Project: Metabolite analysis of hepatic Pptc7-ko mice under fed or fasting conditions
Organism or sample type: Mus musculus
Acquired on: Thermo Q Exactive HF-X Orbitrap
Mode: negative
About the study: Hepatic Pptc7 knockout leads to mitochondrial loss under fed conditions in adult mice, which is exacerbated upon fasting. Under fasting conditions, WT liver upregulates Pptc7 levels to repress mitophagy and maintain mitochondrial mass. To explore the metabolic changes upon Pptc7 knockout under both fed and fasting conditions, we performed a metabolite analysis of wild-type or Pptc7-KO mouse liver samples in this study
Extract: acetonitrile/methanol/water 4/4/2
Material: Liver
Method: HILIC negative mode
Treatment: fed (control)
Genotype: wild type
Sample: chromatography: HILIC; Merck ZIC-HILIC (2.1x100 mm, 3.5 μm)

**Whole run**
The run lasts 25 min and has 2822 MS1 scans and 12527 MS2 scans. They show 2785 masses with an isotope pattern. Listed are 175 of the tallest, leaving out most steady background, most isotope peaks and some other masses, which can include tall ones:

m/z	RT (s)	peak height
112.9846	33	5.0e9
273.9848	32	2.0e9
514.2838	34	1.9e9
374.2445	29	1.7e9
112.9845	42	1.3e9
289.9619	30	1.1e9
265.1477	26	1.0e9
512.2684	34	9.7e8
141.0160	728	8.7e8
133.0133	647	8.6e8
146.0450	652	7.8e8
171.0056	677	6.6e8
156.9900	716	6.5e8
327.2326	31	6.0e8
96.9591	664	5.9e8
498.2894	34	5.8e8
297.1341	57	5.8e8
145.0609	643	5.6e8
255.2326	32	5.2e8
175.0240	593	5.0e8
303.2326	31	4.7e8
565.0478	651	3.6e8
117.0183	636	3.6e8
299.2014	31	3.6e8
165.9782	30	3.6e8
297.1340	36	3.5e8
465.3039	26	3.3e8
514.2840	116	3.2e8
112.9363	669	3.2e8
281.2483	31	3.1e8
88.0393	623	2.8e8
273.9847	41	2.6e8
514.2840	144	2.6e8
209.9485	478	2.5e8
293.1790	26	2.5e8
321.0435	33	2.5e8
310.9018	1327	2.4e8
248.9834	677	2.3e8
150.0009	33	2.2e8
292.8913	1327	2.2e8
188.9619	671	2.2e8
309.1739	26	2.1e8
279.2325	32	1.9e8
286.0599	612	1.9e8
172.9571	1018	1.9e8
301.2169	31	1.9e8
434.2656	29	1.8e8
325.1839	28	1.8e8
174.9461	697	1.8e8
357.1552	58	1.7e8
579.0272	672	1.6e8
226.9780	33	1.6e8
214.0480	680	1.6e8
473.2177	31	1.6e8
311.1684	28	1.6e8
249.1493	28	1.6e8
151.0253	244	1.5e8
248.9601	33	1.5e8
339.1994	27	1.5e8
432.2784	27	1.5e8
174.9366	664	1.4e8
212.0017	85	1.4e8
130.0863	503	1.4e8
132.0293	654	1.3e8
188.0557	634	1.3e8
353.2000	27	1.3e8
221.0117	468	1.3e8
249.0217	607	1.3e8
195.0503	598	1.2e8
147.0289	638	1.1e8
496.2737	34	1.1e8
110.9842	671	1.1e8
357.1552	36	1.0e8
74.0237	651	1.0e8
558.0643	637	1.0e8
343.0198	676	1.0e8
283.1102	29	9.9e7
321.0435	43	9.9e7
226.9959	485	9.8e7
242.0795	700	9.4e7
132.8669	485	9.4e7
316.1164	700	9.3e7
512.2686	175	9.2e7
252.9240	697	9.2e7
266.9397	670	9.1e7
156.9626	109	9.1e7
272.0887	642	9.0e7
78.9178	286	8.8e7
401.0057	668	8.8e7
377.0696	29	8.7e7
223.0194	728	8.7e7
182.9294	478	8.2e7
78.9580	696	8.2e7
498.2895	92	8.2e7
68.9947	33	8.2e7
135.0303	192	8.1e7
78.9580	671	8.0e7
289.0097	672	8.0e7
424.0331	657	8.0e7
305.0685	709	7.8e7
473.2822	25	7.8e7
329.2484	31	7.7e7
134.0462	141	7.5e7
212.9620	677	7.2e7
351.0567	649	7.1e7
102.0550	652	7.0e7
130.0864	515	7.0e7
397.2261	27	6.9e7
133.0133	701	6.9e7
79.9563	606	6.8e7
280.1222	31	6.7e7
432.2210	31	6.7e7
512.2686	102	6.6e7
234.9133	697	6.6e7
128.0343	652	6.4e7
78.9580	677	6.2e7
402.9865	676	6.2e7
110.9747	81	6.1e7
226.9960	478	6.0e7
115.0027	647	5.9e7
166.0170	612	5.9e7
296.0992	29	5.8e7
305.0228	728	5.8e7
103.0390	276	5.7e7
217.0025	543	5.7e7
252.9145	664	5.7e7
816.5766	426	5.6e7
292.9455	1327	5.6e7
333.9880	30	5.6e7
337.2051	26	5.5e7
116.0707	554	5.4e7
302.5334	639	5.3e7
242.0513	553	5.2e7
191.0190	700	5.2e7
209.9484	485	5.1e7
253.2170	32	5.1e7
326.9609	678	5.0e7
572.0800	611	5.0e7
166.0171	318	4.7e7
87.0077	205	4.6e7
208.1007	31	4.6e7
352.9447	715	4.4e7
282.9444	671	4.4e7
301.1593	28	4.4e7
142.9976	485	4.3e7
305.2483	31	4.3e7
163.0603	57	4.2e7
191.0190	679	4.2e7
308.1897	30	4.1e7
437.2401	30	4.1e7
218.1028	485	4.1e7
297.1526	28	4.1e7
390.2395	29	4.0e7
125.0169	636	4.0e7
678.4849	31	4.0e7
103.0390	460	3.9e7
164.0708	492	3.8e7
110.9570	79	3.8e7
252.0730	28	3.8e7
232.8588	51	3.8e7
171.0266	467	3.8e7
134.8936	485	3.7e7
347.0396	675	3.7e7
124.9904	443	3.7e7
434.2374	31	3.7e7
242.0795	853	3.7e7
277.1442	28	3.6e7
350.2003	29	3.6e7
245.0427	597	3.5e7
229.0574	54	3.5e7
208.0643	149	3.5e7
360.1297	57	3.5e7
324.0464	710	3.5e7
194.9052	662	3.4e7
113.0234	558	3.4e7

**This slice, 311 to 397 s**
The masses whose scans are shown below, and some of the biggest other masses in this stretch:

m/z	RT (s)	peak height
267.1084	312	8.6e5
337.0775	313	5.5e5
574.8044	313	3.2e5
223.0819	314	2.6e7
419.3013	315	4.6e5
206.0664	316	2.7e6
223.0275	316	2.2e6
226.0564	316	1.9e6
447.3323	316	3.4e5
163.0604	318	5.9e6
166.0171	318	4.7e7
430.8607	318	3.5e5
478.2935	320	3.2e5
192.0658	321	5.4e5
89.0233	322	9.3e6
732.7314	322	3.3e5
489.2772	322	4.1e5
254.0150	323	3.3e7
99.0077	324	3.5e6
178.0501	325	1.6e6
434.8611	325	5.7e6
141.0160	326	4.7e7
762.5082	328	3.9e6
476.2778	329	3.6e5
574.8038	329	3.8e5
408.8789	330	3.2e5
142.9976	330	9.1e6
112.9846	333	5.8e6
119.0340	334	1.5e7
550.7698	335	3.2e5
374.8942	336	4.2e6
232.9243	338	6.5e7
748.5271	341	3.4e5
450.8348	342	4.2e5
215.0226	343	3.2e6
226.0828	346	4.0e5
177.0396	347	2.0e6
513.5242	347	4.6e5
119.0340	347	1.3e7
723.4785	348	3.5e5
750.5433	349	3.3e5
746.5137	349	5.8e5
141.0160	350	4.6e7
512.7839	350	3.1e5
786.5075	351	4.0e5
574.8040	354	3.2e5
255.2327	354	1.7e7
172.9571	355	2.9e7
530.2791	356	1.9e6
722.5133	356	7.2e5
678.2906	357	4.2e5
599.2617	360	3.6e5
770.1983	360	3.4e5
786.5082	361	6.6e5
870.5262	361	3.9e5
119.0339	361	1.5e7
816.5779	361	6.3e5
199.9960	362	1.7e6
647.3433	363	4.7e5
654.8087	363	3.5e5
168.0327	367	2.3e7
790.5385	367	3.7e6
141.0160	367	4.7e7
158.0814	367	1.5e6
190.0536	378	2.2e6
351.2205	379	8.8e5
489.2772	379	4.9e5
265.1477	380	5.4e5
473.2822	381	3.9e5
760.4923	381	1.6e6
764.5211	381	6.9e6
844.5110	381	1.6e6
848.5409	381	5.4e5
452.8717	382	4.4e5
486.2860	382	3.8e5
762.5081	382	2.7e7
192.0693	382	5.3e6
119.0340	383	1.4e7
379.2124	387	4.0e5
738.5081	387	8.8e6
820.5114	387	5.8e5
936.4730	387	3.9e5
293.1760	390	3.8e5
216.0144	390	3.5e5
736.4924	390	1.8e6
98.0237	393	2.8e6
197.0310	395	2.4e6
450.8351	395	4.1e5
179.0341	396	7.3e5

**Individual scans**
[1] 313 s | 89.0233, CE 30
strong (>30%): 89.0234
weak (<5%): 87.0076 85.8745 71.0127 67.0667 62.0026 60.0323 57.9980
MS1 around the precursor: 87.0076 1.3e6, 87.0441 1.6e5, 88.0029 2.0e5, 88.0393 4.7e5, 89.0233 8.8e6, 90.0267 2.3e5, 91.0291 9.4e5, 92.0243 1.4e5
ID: Neutral losses: H2O to 71.0127. Formula: undetermined. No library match.

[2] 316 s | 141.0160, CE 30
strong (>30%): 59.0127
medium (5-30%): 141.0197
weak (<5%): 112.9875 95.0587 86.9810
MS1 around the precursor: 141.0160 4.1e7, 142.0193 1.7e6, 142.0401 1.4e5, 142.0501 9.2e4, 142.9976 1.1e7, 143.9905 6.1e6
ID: Ion formula probably C4H6NaO4-. This ion alone may not settle the call. Confidence 0.72.
Fragment ions: 59.0127: C2H3O2- loss of C2H3NaO2

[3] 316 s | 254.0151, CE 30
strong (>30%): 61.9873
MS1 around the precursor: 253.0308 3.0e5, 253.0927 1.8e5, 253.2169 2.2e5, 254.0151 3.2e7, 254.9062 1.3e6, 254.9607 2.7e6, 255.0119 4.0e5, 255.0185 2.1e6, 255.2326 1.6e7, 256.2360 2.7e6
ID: Ion formula probably C6H8NO10-. Confidence 0.51.

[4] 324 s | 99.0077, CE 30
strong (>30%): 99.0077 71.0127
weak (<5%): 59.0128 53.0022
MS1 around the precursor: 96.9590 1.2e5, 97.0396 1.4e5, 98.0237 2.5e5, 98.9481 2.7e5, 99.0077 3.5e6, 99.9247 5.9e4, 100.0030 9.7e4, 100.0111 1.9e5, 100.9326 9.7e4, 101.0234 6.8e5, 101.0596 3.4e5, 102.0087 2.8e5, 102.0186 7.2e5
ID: C4H3O3-; most likely C4H4O3 as [M-H]-. No structure assigned. Confidence 0.84.
Possible structures for C4H4O3 [M-H]- (probability): 2-(hydroxymethylidene)propanedial, O=CC(C=O)=CO, p=17% | other, p=83%
Fragment ions: 71.0127: C3H3O2- loss of CO | 99.0077: precursor

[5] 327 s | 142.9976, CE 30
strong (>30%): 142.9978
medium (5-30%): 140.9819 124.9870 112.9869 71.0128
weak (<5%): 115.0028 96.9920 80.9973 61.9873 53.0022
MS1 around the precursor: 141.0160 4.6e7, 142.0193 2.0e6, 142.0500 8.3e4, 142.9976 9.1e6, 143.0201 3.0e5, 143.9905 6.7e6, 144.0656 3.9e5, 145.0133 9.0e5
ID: Ion formula C5H3O5-; adduct and structure open. Confidence 1.00.
Fragment ions: 53.0022: C3HO- loss of C2H2O4 | 71.0128: C3H3O2- loss of C2O3 | 80.9973: C4HO2- loss of CH2O3 | 96.9920: C4HO3- loss of CH2O2 | 112.9869: C4HO4- loss of CH2O | 115.0028: C4H3O4- loss of CO | 142.9978: precursor

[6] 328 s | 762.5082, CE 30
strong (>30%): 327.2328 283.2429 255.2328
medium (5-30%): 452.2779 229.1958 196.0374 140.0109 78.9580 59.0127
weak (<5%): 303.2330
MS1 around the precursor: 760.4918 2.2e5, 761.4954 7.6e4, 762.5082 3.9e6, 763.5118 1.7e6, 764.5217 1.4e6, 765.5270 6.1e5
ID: phosphatidylethanolamine; PE 16:0_22:6; C43H74NO8P; [M-H]-.
Fragment ions: 59.0127: C2H3O2- | 78.9580: O3P- | 140.0109: C2H7NO4P- | 229.1958: C17H25- | 255.2328: C16H31O2- | 283.2429: C21H31- | 303.2330: C20H31O2- | 327.2328: C22H31O2-

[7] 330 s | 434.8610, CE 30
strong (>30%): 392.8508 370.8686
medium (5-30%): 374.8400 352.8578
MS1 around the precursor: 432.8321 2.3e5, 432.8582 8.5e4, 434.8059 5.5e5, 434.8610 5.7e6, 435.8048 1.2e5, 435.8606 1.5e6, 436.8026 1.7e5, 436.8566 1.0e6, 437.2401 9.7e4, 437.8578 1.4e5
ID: Likely inorganic or metal-containing ion. Confidence 0.80.

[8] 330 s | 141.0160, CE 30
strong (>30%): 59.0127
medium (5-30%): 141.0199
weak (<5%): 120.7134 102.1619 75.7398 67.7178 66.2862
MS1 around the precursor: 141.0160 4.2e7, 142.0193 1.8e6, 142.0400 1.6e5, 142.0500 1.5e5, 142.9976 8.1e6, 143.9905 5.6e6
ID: Ion formula probably C4H6NaO4-. This ion alone may not settle the call. Confidence 0.67.
Fragment ions: 59.0127: C2H3O2- loss of C2H3NaO2

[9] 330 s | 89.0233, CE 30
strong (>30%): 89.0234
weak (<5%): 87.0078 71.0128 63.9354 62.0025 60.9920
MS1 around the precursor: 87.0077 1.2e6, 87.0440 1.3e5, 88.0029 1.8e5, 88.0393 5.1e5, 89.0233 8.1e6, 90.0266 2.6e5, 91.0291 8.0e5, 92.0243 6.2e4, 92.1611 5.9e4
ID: Ion C3H5O3-; neutral C3H6O3, RDBE 1; structure open.
Fragment ions: 60.9920: CHO3- loss of C2H4 | 71.0128: C3H3O2- loss of H2O | 89.0234: precursor

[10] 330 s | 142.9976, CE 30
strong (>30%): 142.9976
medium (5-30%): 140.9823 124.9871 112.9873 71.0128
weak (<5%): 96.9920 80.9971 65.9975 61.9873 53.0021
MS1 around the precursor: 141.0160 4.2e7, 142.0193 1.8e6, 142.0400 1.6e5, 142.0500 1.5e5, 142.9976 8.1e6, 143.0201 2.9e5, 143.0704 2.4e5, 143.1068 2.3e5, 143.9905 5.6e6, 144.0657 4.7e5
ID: Ion formula C5H3O5-; adduct and structure open. Confidence 1.00.
Fragment ions: 53.0021: C3HO- loss of C2H2O4 | 71.0128: C3H3O2- loss of C2O3 | 80.9971: C4HO2- loss of CH2O3 | 96.9920: C4HO3- loss of CH2O2 | 112.9873: C4HO4- loss of CH2O | 142.9976: precursor

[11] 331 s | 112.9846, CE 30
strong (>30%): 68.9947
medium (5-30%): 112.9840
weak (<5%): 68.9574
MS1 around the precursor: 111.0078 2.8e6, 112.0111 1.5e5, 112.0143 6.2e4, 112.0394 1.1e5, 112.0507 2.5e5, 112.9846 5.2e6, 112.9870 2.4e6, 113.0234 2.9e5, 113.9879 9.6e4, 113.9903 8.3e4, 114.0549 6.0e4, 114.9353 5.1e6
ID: [M-H]- of C2HF3O2, probably Trifluoroacetic acid, O=C(O)C(F)(F)F. A better scan would help confirm this. Confidence 0.77.
Possible structures for C2HF3O2 [M-H]- (probability): Trifluoroacetic acid, O=C(O)C(F)(F)F, p=77% | other, p=23%
Fragment ions: 68.9947: CF3- loss of CO2 | 112.9840: precursor

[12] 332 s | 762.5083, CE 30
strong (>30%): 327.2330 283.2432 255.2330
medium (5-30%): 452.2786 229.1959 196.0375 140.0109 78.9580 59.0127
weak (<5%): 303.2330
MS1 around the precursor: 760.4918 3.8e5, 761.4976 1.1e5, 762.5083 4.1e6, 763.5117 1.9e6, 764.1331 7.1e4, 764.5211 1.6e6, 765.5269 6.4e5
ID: The fragments point to phosphatidylethanolamine: PE 16:0_22:6, C43H74NO8P, [M-H]-.
Fragment ions: 59.0127: C2H3O2- | 78.9580: O3P- | 140.0109: C2H7NO4P- | 229.1959: C17H25- | 255.2330: C16H31O2- | 283.2432: C21H31- | 303.2330: C20H31O2- | 327.2330: C22H31O2- | 452.2786: C28H38NO4-

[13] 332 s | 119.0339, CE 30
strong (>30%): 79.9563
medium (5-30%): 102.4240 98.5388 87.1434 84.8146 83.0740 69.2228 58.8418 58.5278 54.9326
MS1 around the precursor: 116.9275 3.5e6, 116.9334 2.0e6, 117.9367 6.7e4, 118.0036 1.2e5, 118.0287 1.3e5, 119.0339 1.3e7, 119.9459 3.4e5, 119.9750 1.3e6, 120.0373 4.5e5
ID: Ion formula probably C4H7O4-. A better scan would help confirm this. Much of the strong signal is not assigned to this ion.

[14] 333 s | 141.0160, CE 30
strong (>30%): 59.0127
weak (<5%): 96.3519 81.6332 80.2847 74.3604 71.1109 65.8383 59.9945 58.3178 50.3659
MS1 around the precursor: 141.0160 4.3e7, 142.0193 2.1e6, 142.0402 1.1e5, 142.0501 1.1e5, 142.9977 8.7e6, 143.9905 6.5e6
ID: Ion formula probably C4H6NaO4-. This ion alone may not settle the call. Confidence 0.68.
Fragment ions: 59.0127: C2H3O2- loss of C2H3NaO2

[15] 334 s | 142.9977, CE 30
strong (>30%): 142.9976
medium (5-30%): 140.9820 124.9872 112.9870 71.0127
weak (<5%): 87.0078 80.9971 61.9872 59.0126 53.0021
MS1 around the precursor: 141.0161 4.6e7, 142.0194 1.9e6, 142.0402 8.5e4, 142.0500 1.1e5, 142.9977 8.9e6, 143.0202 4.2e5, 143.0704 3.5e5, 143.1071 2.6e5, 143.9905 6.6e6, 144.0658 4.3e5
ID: Ion formula C5H3O5-; adduct and structure open. Confidence 1.00.
Fragment ions: 53.0021: C3HO- loss of C2H2O4 | 59.0126: C2H3O2- loss of C3O3 | 71.0127: C3H3O2- loss of C2O3 | 80.9971: C4HO2- loss of CH2O3 | 87.0078: C3H3O3- loss of C2O2 | 112.9870: C4HO4- loss of CH2O | 142.9976: precursor

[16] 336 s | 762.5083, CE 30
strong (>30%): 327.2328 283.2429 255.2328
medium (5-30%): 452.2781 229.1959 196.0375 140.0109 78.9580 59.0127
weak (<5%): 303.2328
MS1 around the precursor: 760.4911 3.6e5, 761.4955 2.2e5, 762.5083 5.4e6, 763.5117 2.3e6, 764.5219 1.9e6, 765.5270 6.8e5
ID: PE 16:0_22:6, C43H74NO8P, [M-H]-; phosphatidylethanolamine by its class-specific fragments.
Fragment ions: 59.0127: C2H3O2- | 78.9580: O3P- | 140.0109: C2H7NO4P- | 229.1959: C17H25- | 255.2328: C16H31O2- | 283.2429: C21H31- | 303.2328: C20H31O2- | 327.2328: C22H31O2-

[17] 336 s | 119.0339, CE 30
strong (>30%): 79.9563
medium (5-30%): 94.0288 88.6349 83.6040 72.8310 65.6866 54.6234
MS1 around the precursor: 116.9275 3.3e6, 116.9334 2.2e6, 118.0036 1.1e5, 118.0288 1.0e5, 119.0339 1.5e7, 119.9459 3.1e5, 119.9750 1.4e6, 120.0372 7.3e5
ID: Ion formula probably C4H7O4-. A better scan would help confirm this. Much of the strong signal is not assigned to this ion.

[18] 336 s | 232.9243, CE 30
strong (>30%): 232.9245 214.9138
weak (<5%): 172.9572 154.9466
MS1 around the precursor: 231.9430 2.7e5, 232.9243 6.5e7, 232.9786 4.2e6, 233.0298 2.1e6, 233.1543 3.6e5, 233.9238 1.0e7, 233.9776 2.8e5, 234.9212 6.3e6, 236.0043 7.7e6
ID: Likely inorganic or metal-containing ion. Confidence 0.80.

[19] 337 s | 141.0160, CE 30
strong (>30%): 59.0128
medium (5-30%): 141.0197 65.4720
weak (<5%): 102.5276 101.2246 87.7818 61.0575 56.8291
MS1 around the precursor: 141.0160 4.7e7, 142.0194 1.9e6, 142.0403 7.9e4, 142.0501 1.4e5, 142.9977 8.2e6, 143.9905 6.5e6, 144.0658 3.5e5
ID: Ion formula probably C4H6NaO4-. This ion alone may not settle the call. Confidence 0.61.
Fragment ions: 59.0128: C2H3O2- loss of C2H3NaO2

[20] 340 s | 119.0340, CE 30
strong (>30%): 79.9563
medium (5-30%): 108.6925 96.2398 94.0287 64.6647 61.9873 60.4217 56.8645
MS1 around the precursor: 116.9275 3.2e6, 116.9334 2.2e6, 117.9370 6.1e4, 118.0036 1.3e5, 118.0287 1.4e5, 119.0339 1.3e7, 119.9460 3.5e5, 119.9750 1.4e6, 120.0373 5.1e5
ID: Ion formula probably C4H7O4-. A better scan would help confirm this. Much of the strong signal is not assigned to this ion.

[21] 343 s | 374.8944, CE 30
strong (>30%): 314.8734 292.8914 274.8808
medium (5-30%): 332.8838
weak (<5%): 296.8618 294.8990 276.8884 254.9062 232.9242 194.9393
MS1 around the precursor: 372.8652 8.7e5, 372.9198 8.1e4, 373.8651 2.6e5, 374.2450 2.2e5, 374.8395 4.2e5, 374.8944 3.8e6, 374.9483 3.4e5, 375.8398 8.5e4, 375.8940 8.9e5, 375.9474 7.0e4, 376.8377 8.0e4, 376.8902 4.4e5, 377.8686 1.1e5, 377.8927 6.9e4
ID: Likely inorganic or metal-containing ion. Confidence 0.80.

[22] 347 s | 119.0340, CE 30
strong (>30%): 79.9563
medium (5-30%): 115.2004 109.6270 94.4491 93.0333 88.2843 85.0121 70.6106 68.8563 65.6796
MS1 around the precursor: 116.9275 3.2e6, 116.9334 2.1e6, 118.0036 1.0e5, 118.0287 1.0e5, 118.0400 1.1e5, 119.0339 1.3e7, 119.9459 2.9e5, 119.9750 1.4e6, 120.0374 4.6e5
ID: Ion formula probably C4H7O4-. A better scan would help confirm this. Much of the strong signal is not assigned to this ion.

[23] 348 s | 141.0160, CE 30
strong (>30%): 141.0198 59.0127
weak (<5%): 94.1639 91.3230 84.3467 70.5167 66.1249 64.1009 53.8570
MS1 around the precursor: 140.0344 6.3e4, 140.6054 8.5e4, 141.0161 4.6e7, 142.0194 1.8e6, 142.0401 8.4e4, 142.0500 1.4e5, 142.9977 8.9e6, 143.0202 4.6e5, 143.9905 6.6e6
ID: Ion formula probably C4H6NaO4-. This ion alone may not settle the call. Confidence 0.67.
Fragment ions: 59.0127: C2H3O2- loss of C2H3NaO2

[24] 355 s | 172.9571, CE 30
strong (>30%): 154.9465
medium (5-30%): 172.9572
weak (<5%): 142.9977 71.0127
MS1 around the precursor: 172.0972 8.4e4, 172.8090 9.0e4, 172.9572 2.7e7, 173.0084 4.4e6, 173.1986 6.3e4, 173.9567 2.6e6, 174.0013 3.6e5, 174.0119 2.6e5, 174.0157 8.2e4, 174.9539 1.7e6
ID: Likely inorganic or metal-containing ion. Confidence 0.80.

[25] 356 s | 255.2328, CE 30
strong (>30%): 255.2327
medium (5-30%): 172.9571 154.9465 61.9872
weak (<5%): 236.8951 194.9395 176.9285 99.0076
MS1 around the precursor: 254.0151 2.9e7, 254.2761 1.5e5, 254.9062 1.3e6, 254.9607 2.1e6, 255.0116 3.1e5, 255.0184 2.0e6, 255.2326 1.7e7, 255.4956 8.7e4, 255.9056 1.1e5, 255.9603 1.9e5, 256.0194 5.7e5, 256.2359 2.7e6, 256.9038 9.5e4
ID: Ion formula C16H31O2-; adduct and structure open. A better scan would help confirm this.

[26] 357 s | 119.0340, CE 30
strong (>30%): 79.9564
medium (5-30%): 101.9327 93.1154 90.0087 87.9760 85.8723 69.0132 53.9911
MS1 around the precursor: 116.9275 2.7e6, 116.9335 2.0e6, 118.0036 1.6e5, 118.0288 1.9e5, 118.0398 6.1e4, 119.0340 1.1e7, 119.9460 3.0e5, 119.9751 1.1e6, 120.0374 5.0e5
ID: Ion formula probably C4H7O4-. A better scan would help confirm this. Much of the strong signal is not assigned to this ion.

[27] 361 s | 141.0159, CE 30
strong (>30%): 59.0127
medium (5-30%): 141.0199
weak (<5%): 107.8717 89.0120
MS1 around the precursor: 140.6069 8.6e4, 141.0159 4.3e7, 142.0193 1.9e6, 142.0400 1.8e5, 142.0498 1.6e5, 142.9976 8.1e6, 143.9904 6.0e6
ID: Ion formula probably C4H6NaO4-. This ion alone may not settle the call. Confidence 0.64.
Fragment ions: 59.0127: C2H3O2- loss of C2H3NaO2

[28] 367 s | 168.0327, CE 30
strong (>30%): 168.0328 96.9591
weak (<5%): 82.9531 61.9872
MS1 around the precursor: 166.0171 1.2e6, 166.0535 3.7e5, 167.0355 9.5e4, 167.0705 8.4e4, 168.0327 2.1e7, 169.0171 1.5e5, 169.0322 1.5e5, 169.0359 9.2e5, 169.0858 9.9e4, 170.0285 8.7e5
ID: Likely inorganic or metal-containing ion. Confidence 0.80.

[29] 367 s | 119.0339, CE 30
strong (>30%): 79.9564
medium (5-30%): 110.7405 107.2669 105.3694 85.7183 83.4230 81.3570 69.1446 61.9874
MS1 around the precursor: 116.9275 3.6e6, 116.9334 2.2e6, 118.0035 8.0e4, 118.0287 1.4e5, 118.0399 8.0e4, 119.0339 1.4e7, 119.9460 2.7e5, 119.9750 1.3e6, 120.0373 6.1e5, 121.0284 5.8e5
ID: Ion formula probably C4H7O4-. A better scan would help confirm this. Much of the strong signal is not assigned to this ion.

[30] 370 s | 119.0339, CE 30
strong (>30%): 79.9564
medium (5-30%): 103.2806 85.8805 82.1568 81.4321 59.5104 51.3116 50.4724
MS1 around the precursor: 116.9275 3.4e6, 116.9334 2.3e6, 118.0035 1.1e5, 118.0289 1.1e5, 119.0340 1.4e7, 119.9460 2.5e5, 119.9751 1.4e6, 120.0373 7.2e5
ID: Ion formula probably C4H7O4-. A better scan would help confirm this. Much of the strong signal is not assigned to this ion.

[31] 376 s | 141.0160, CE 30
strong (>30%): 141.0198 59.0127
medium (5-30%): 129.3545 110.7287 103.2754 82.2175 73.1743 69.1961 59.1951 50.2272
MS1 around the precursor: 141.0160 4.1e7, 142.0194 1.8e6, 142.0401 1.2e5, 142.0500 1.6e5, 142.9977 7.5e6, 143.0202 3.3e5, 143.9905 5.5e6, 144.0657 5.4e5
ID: Ion formula probably C4H6NaO4-. This ion alone may not settle the call. Confidence 0.62.
Fragment ions: 59.0127: C2H3O2- loss of C2H3NaO2

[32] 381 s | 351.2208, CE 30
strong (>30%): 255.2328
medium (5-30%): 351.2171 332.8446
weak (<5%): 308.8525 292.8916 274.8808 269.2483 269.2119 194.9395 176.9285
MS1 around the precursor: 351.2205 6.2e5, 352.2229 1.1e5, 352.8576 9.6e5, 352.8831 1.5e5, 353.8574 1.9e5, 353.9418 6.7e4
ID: Ranked ion formulas (unconfirmed): C17H35O5S- 0.37. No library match.

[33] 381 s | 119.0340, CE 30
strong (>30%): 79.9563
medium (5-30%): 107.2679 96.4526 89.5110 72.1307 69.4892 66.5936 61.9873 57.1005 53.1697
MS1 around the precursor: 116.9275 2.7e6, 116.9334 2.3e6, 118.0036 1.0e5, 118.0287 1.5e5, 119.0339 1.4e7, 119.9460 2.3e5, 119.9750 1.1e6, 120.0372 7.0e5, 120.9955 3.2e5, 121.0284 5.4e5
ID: Ion formula probably C4H7O4-. A better scan would help confirm this. Much of the strong signal is not assigned to this ion.

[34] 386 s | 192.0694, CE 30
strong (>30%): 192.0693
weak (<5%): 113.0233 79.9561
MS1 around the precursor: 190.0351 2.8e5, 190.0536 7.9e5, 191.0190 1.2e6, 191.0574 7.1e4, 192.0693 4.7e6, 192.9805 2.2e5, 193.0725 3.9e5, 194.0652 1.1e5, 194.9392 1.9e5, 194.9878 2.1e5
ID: Ion formula probably C7H14NO3S-. A better scan would help confirm this. Confidence 0.72.
Fragment ions: 113.0233: C5H5O3- | 192.0693: precursor

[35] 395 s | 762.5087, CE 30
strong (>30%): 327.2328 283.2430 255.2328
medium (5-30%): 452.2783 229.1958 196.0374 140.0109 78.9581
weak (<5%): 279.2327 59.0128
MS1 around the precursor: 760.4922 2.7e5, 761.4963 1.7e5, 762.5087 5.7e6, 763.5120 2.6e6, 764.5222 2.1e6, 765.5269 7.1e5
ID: The fragments point to phosphatidylethanolamine: PE 16:0_22:6, C43H74NO8P, [M-H]-.
Fragment ions: 59.0128: C2H3O2- | 78.9581: O3P- | 140.0109: C2H7NO4P- | 229.1958: C17H25- | 255.2328: C16H31O2- | 283.2430: C21H31- | 327.2328: C22H31O2-

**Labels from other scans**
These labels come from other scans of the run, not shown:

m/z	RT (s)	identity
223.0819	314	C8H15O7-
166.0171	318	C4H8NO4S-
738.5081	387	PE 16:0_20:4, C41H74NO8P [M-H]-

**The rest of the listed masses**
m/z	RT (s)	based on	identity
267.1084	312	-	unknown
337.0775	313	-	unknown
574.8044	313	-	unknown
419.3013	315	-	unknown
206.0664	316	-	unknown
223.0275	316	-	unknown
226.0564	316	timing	probably [M+NO3]- of the molecule that gives 223.0819 (C6H12O5)
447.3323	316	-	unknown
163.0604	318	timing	probably [M-H]- of the molecule that gives 223.0819 (C6H12O5)
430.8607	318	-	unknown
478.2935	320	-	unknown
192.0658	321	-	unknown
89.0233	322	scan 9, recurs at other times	C3H5O3- (perhaps background, or a peak's tail)
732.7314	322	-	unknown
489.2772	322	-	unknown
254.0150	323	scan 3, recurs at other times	tentatively C6H8NO10- (perhaps background, or a peak's tail)
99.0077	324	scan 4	probably C4H4O3 [M-H]-
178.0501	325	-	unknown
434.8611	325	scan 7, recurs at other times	probably an inorganic or metal-containing ion (perhaps background, or a peak's tail)
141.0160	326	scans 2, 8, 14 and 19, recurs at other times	tentatively C4H6NaO4- (perhaps background, or a peak's tail)
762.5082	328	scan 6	PE 16:0_22:6, C43H74NO8P [M-H]-
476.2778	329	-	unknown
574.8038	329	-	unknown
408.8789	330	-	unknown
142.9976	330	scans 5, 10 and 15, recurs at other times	C5H3O5- (perhaps background, or a peak's tail)
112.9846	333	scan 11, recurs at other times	likely Trifluoroacetic acid, C2HF3O2 [M-H]-, usually a lab contaminant (perhaps background, or a peak's tail)
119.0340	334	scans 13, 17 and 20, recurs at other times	tentatively C4H7O4- (the spectrum may be mixed) (perhaps background, or a peak's tail)
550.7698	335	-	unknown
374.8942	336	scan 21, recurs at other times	probably an inorganic or metal-containing ion (perhaps background, or a peak's tail)
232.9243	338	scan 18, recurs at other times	probably an inorganic or metal-containing ion (perhaps background, or a peak's tail)
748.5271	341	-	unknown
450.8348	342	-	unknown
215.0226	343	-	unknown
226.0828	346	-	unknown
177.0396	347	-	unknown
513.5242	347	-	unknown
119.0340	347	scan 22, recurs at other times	tentatively C4H7O4- (the spectrum may be mixed) (perhaps background, or a peak's tail)
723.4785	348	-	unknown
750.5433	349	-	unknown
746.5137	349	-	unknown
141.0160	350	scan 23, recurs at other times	tentatively C4H6NaO4- (perhaps background, or a peak's tail)
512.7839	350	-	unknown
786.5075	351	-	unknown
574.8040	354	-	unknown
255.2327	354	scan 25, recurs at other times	probably C16H31O2- (perhaps background, or a peak's tail)
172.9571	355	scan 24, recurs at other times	probably an inorganic or metal-containing ion (perhaps background, or a peak's tail)
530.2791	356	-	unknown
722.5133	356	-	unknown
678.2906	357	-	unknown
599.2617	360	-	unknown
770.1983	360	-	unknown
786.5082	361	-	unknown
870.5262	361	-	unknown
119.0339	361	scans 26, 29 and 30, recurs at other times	tentatively C4H7O4- (the spectrum may be mixed) (perhaps background, or a peak's tail)
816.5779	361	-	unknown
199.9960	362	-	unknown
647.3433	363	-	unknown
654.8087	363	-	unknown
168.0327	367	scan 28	probably an inorganic or metal-containing ion
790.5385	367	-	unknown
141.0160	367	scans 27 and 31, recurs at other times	tentatively C4H6NaO4- (perhaps background, or a peak's tail)
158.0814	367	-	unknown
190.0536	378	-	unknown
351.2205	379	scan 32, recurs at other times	unknown (perhaps background, or a peak's tail)
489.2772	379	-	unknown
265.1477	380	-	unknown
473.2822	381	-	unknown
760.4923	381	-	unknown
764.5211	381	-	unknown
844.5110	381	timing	probably [M-H+CH3COONa]- of the molecule that gives 762.5081 (PE 16:0_22:6)
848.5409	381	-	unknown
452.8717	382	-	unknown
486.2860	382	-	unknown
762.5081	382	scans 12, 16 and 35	PE 16:0_22:6, C43H74NO8P [M-H]-
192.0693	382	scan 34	tentatively C7H14NO3S-
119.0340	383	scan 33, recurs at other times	tentatively C4H7O4- (the spectrum may be mixed) (perhaps background, or a peak's tail)
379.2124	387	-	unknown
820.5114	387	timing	probably [M-H+CH3COONa]- of the molecule that gives 738.5081 (PE 16:0_20:4)
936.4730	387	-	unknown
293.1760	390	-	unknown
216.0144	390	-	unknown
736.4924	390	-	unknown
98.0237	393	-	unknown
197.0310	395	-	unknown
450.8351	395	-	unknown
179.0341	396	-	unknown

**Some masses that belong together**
- At 314 s, 3 masses probably come from one molecule, C6H12O5: 223.0819 [M+CH3COO]-, 163.0604 [M-H]- and 226.0564 [M+NO3]-.
- At 382 s, 2 masses probably come from one molecule, PE 16:0_22:6 (C43H74NO8P): 762.5081 [M-H]- and 844.5110 [M-H+CH3COONa]-.
- At 387 s, 2 masses probably come from one molecule, PE 16:0_20:4 (C41H74NO8P): 738.5081 [M-H]- and 820.5114 [M-H+CH3COONa]-.